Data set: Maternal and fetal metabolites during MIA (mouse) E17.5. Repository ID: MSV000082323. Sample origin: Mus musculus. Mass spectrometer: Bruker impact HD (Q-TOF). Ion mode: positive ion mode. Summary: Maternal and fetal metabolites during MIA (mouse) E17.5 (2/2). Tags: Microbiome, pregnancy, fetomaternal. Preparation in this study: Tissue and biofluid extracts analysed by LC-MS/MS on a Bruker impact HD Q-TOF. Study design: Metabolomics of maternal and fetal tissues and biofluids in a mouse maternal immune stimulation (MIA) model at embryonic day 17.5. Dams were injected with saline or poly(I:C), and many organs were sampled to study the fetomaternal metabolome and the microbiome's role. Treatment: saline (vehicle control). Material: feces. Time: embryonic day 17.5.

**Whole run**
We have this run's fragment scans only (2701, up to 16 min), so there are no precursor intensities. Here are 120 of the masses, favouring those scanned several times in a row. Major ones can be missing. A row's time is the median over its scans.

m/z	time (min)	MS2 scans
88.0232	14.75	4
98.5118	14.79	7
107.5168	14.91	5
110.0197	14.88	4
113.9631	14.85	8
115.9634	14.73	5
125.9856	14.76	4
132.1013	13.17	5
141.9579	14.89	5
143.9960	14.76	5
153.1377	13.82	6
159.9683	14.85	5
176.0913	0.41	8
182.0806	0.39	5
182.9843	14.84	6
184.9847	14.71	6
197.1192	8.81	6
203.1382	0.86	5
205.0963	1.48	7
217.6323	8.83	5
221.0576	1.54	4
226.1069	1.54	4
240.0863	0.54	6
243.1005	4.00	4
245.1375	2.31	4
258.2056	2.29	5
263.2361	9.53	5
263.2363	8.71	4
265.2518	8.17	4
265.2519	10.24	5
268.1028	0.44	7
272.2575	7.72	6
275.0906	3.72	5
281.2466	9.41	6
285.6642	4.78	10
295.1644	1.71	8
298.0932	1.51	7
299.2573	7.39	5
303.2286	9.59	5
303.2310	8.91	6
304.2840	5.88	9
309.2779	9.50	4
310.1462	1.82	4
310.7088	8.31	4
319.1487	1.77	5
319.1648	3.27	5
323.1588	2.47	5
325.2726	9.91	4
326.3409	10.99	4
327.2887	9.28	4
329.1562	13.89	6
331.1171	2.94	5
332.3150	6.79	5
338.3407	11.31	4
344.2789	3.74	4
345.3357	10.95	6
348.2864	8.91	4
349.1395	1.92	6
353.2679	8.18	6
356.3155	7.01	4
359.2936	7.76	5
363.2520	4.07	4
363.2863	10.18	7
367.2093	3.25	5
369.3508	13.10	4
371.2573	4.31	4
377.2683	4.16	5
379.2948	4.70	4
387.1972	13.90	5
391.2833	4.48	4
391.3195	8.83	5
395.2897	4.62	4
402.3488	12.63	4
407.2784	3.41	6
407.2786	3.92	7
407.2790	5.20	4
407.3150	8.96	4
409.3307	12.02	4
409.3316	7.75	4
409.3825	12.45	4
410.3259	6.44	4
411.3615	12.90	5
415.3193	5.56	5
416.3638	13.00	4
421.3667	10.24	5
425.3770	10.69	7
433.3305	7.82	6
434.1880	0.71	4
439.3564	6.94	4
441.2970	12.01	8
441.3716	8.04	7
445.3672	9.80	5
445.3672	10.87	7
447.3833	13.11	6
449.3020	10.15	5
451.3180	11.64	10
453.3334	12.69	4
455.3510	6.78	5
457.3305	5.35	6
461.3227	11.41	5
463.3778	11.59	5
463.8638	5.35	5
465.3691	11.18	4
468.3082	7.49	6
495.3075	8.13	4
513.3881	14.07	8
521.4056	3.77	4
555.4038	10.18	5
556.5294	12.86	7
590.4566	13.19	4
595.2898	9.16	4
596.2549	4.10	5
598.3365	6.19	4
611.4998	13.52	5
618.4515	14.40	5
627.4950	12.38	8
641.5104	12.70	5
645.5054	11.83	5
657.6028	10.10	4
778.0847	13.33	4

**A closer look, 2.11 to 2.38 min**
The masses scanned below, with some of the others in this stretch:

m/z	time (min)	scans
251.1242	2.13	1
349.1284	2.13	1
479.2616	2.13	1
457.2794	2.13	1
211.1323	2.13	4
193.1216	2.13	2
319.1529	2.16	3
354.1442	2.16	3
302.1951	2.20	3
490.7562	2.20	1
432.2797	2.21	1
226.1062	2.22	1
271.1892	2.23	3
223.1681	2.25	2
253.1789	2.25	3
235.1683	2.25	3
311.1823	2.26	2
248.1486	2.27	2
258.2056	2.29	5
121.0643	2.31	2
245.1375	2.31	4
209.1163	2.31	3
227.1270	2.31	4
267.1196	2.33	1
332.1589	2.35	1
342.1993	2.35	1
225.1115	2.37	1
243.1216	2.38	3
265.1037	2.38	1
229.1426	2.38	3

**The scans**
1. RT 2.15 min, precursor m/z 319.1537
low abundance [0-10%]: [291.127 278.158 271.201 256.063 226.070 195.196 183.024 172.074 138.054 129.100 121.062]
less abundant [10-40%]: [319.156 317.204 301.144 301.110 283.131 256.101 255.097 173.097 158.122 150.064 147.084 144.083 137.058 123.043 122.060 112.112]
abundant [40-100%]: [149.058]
Ion C18H23O5+, likely [M+H]+ of C18H22O5; structure open.

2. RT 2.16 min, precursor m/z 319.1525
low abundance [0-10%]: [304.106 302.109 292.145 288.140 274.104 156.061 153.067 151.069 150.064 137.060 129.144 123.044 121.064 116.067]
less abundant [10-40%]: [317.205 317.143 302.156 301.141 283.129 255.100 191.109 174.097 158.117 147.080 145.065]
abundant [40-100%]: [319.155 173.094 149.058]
Ion C18H23O5+, likely [M+H]+ of C18H22O5; structure open.
Peak formulas, by exact mass:
- 121.064: C8H9O+
- 123.044: C7H7O2+
- 137.060: C8H9O2+
- 145.065: C10H9O+
- 147.080: C10H11O+
- 149.058: C9H9O2+
- 255.100: C16H15O3+
- 301.141: C18H21O4+ loss of H2O
- 319.155: precursor
Chance of each structure for C18H22O5 [M+H]+:
- 2-Hydroxyenterodiol, OCC(Cc1cccc(O)c1)C(CO)Cc1cccc(O)c1O: 0.18
- 6-Hydroxyenterodiol, OCC(Cc1cccc(O)c1)C(CO)Cc1cc(O)ccc1O: 0.12
- 4-Hydroxyenterodiol, OCC(Cc1cccc(O)c1)C(CO)Cc1ccc(O)c(O)c1: 0.12
- something else: 0.58

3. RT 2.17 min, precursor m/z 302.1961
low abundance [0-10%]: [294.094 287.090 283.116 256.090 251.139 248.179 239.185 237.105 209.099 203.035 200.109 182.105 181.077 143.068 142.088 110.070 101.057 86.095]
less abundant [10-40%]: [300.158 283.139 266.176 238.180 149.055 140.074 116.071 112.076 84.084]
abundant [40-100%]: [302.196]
Losses from the precursor: CH2O2 + H2O to 238.180. Small ions: 116.071 C5H10NO2+, 112.076 C6H10NO+, 86.095 C5H12N+. Commonly read as 86.095 (leucine or isoleucine immonium), though other structures fit.

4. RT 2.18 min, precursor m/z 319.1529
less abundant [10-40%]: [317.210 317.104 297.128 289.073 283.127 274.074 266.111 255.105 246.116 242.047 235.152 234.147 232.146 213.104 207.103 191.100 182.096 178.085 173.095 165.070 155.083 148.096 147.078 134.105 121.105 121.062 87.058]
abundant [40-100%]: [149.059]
Composition C18H23O5+; not identified further. A better scan would help confirm this. Some main peaks are unassigned, so the spectrum may be mixed.

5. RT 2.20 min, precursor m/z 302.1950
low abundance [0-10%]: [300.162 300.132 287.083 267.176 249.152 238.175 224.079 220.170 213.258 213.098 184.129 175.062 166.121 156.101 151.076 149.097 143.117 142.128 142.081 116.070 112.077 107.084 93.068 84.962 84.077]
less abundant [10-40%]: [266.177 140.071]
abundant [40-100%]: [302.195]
Small ions: 140.071 C7H10NO2+, 116.070 C5H10NO2+, 107.084 C8H11+.

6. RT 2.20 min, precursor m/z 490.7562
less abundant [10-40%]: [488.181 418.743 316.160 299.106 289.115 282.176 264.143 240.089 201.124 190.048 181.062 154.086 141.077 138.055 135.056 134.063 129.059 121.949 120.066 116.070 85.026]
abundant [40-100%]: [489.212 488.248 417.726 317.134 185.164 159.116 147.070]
Small ions: 159.116 C12H15+, 154.086 C8H12NO2+, 138.055 C7H8NO2+, 116.070 C5H10NO2+.

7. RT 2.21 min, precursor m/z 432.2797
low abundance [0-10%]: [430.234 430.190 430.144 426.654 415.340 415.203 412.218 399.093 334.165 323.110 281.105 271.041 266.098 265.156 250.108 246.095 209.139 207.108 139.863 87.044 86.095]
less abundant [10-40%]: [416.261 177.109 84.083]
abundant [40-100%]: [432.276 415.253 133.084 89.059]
Likely Nonaethylene glycol, OCCOCCOCCOCCOCCOCCOCCOCCOCCO (C18H38O10, [M+NH4]+). Likely class: Organooxygen compounds. A better scan would help confirm this.
Peak formulas, by exact mass:
- 87.044: C4H7O2+
- 89.059: C4H9O2+
- 133.084: C6H13O3+
- 415.253: C18H39O10+ loss of NH3
- 432.276: precursor
Chance of each structure for C18H38O10 [M+NH4]+:
- Nonaethylene glycol, OCCOCCOCCOCCOCCOCCOCCOCCOCCO: 0.79
- something else: 0.21

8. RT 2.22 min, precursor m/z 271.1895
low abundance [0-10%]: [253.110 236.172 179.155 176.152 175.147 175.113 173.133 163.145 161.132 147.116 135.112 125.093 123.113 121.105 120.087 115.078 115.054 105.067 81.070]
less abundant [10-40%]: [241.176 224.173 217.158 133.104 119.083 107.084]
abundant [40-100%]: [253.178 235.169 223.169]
Ion C15H27O4+, likely [M+H]+ of C15H26O4; structure open.
Peak formulas, by exact mass:
- 81.070: C6H9+
- 107.084: C8H11+
- 115.054: C9H7+
- 147.116: C11H15+
- 161.132: C12H17+
- 173.133: C13H17+
- 175.147: C13H19+
- 217.158: C15H21O+ loss of 3 H2O
- 223.169: C14H23O2+ loss of CH4O2
- 235.169: C15H23O2+ loss of 2 H2O
- 253.178: C15H25O3+ loss of H2O

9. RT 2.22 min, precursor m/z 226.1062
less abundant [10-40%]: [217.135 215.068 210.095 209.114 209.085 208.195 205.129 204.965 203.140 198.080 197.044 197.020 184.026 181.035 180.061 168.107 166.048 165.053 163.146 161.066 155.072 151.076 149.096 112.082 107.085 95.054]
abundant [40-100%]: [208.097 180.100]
Ion C11H16NO4+, likely [M+H]+ of C11H15NO4; structure open.

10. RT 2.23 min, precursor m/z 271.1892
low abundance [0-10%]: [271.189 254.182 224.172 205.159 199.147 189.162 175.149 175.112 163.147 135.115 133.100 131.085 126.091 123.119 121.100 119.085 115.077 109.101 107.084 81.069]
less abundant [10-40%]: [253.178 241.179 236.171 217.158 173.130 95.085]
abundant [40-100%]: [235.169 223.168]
Ion C15H27O4+, likely [M+H]+ of C15H26O4; structure open.
Peak formulas, by exact mass:
- 81.069: C6H9+
- 95.085: C7H11+
- 119.085: C9H11+
- 121.100: C9H13+
- 133.100: C10H13+
- 173.130: C13H17+
- 175.112: C12H15O+
- 199.147: C15H19+
- 217.158: C15H21O+ loss of 3 H2O
- 223.168: C14H23O2+ loss of CH4O2
- 235.169: C15H23O2+ loss of 2 H2O
- 241.179: C14H25O3+ loss of CH2O
- 253.178: C15H25O3+ loss of H2O
- 271.189: precursor

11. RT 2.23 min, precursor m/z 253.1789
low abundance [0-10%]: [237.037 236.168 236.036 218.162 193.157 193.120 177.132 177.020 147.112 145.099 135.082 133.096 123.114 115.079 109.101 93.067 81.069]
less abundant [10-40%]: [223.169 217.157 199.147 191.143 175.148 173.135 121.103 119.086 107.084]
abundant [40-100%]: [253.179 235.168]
Elutes with scan 8, and together they fit one molecule, C15H26O4, as [M+H]+ there and [M+H-H2O]+ here. That would make the ion C15H25O3+.
Peak formulas, by exact mass:
- 81.069: C6H9+
- 107.084: C8H11+
- 109.101: C8H13+
- 119.086: C9H11+
- 175.148: C13H19+ loss of C2H6O3
- 191.143: C13H19O+ loss of C2H6O2
- 193.120: C12H17O2+ loss of C3H8O
- 193.157: C13H21O+ loss of C2H4O2
- 199.147: C15H19+ loss of 3 H2O
- 217.157: C15H21O+ loss of 2 H2O
- 223.169: C14H23O2+ loss of CH2O
- 235.168: C15H23O2+ loss of H2O
- 253.179: precursor

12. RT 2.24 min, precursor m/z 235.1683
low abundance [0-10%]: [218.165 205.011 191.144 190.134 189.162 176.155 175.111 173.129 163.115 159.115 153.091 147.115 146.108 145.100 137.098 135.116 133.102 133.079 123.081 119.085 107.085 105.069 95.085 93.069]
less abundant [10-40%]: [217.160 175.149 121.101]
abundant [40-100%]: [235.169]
Comes out with scan 8, and together they fit one molecule, C15H26O4, as [M+H]+ there and [M+H-2H2O]+ here. That would make the ion C15H23O2+.
Peak formulas, by exact mass:
- 93.069: C7H9+
- 95.085: C7H11+
- 105.069: C8H9+
- 107.085: C8H11+
- 119.085: C9H11+
- 121.101: C9H13+
- 123.081: C8H11O+
- 133.102: C10H13+
- 135.116: C10H15+
- 145.100: C11H13+ loss of C4H10O2
- 146.108: C11H14+•
- 147.115: C11H15+ loss of C4H8O2
- 153.091: C9H13O2+ loss of C6H10
- 159.115: C12H15+ loss of C3H8O2
- 175.111: C12H15O+ loss of C3H8O
- 189.162: C14H21+ loss of CH2O2
- 190.134: C13H18O+•
- 235.169: precursor

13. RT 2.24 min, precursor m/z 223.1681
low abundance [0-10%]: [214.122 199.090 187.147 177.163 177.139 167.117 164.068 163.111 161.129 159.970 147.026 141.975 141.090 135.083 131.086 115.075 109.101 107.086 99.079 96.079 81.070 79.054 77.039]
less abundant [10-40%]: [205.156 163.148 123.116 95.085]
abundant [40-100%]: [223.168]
Ion C14H23O2+, likely [M+H]+ of C14H22O2; structure open.
Peak formulas, by exact mass:
- 77.039: C6H5+
- 79.054: C6H7+
- 81.070: C6H9+
- 95.085: C7H11+
- 99.079: C6H11O+
- 107.086: C8H11+
- 109.101: C8H13+
- 115.075: C6H11O2+
- 123.116: C9H15+
- 141.090: C8H13O2+ loss of C6H10
- 163.111: C11H15O+ loss of C3H8O
- 163.148: C12H19+ loss of C2H4O2
- 177.163: C13H21+ loss of CH2O2
- 187.147: C14H19+ loss of 2 H2O
- 223.168: precursor

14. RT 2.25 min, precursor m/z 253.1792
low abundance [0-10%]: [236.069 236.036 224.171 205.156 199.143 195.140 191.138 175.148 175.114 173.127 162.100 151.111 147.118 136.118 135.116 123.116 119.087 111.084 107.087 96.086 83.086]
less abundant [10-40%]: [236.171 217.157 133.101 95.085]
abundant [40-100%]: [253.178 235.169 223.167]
Appears at about the same time as scan 8, and together they fit one molecule, C15H26O4, as [M+H]+ there and [M+H-H2O]+ here. The ion is then C15H25O3+.
Peak formulas, by exact mass:
- 83.086: C6H11+
- 95.085: C7H11+
- 123.116: C9H15+
- 133.101: C10H13+
- 135.116: C10H15+
- 151.111: C10H15O+
- 175.148: C13H19+ loss of C2H6O3
- 205.156: C14H21O+ loss of CH4O2
- 217.157: C15H21O+ loss of 2 H2O
- 223.167: C14H23O2+ loss of CH2O
- 235.169: C15H23O2+ loss of H2O
- 253.178: precursor

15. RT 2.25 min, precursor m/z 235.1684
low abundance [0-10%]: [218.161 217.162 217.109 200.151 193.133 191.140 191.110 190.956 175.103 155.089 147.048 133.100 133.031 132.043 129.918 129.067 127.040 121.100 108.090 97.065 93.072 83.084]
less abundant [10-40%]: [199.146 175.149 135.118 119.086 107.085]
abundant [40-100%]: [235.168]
Elutes with scan 8, and the two masses fit one molecule, C15H26O4, as [M+H]+ there and [M+H-2H2O]+ here. Going by this scan only: Losses from the precursor: 2 H2O to 199.146. Small ions: 133.100 C10H13+, 119.086 C9H11+, 107.085 C8H11+, 97.065 C6H9O+.

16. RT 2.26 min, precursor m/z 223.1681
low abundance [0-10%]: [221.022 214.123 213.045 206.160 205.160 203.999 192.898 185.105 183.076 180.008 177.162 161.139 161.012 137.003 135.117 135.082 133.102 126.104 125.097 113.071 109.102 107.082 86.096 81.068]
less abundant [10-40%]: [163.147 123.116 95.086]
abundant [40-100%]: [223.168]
Losses from the precursor: CH2O2 to 177.162, C2H4O2 to 163.147. Small ions: 135.117 C10H15+, 123.116 C9H15+, 95.086 C7H11+, 86.096 C5H12N+.

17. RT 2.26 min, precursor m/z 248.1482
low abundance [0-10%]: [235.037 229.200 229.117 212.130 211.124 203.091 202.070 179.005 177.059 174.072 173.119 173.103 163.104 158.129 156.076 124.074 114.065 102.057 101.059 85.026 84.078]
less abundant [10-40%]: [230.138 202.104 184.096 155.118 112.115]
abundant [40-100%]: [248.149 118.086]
Ion C11H22NO5+, likely [M+H]+ of C11H21NO5; structure open. Likely class: Carboxylic acids and derivatives.
Peak formulas, by exact mass:
- 101.059: C5H9O2+
- 118.086: C5H12NO2+
- 124.074: C7H10NO+
- 184.096: C9H14NO3+
- 203.091: C9H15O5+ loss of C2H7N
- 230.138: C11H20NO4+ loss of H2O
- 248.149: precursor

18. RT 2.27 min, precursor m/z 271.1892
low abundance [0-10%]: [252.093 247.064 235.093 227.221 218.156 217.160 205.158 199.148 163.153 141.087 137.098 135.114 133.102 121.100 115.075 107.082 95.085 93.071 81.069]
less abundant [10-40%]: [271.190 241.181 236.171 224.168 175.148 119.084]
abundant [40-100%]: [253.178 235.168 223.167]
Ion C15H27O4+, likely [M+H]+ of C15H26O4; structure open.
Peak formulas, by exact mass:
- 81.069: C6H9+
- 93.071: C7H9+
- 95.085: C7H11+
- 115.075: C6H11O2+
- 121.100: C9H13+
- 175.148: C13H19+
- 199.148: C15H19+
- 205.158: C14H21O+
- 223.167: C14H23O2+ loss of CH4O2
- 235.168: C15H23O2+ loss of 2 H2O
- 253.178: C15H25O3+ loss of H2O
- 271.190: precursor

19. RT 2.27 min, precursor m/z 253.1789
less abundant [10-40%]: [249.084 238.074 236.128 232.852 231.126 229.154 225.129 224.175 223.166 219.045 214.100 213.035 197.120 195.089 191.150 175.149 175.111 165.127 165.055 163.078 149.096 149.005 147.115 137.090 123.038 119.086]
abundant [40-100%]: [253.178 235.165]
Elutes with scan 8, and the two masses fit one molecule, C15H26O4, as [M+H]+ there and [M+H-H2O]+ here. So this ion is probably C15H25O3+.

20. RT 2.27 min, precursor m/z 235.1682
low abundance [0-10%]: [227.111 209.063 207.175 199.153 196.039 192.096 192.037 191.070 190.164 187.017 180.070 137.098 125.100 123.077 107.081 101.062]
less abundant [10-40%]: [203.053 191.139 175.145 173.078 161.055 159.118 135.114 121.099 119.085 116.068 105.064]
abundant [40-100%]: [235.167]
Elutes with scan 8, and together they fit one molecule, C15H26O4, as [M+H]+ there and [M+H-2H2O]+ here. So this ion is probably C15H23O2+.

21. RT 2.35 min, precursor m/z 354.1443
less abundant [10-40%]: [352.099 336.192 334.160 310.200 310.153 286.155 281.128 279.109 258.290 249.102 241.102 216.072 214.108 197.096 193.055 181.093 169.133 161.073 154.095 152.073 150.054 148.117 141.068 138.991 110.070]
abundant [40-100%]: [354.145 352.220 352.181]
Losses from the precursor: CO2 to 310.153.

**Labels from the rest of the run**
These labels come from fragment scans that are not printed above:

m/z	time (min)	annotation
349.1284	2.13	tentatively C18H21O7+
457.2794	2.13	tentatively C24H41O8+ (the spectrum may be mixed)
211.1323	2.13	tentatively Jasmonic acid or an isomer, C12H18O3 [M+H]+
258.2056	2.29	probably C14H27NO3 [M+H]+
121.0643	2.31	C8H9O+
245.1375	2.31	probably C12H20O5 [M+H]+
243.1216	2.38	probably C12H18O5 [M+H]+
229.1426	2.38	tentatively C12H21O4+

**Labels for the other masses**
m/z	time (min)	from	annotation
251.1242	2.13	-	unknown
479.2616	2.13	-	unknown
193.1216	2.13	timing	probably [M+H-H2O]+ of the molecule that gives 211.1323 (tentatively Jasmonic acid or an isomer)
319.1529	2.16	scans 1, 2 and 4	probably C18H22O5 [M+H]+
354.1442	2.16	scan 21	unknown
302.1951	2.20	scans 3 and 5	unknown
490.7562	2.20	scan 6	unknown
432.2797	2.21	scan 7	likely Nonaethylene glycol, C18H38O10 [M+NH4]+, usually a lab contaminant
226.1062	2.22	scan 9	probably C11H15NO4 [M+H]+
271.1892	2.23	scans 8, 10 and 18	probably C15H26O4 [M+H]+
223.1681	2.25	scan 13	probably C14H22O2 [M+H]+
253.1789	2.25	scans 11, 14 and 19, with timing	probably [M+H-H2O]+ of the molecule that gives 271.1892 (C15H26O4)
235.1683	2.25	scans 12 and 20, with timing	probably [M+H-2H2O]+ of the molecule that gives 271.1892 (C15H26O4)
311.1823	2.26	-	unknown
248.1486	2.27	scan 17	probably C11H21NO5 [M+H]+
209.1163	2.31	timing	probably [M+H-2H2O]+ of the molecule that gives 245.1375 (C12H20O5)
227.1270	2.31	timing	probably [M+H-H2O]+ of the molecule that gives 245.1375 (C12H20O5)
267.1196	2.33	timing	probably [M+Na]+ of the molecule that gives 245.1375 (C12H20O5)
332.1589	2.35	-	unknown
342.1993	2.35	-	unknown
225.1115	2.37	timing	probably [M+H-H2O]+ of the molecule that gives 243.1216 (C12H18O5)
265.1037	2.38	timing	probably [M+Na]+ of the molecule that gives 243.1216 (C12H18O5)

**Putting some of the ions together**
- At 2.13 min, 2 masses probably come from one molecule, tentatively Jasmonic acid or an isomer (C12H18O3): 211.1323 [M+H]+ and 193.1216 [M+H-H2O]+.
- At 2.23 min, 3 masses probably come from one molecule, C15H26O4: 271.1892 [M+H]+, 253.1789 [M+H-H2O]+ and 235.1683 [M+H-2H2O]+.
- At 2.31 min, 4 masses probably come from one molecule, C12H20O5: 245.1375 [M+H]+, 267.1196 [M+Na]+, 227.1270 [M+H-H2O]+ and 209.1163 [M+H-2H2O]+.
- At 2.38 min, 3 masses probably come from one molecule, C12H18O5: 243.1216 [M+H]+, 265.1037 [M+Na]+ and 225.1115 [M+H-H2O]+.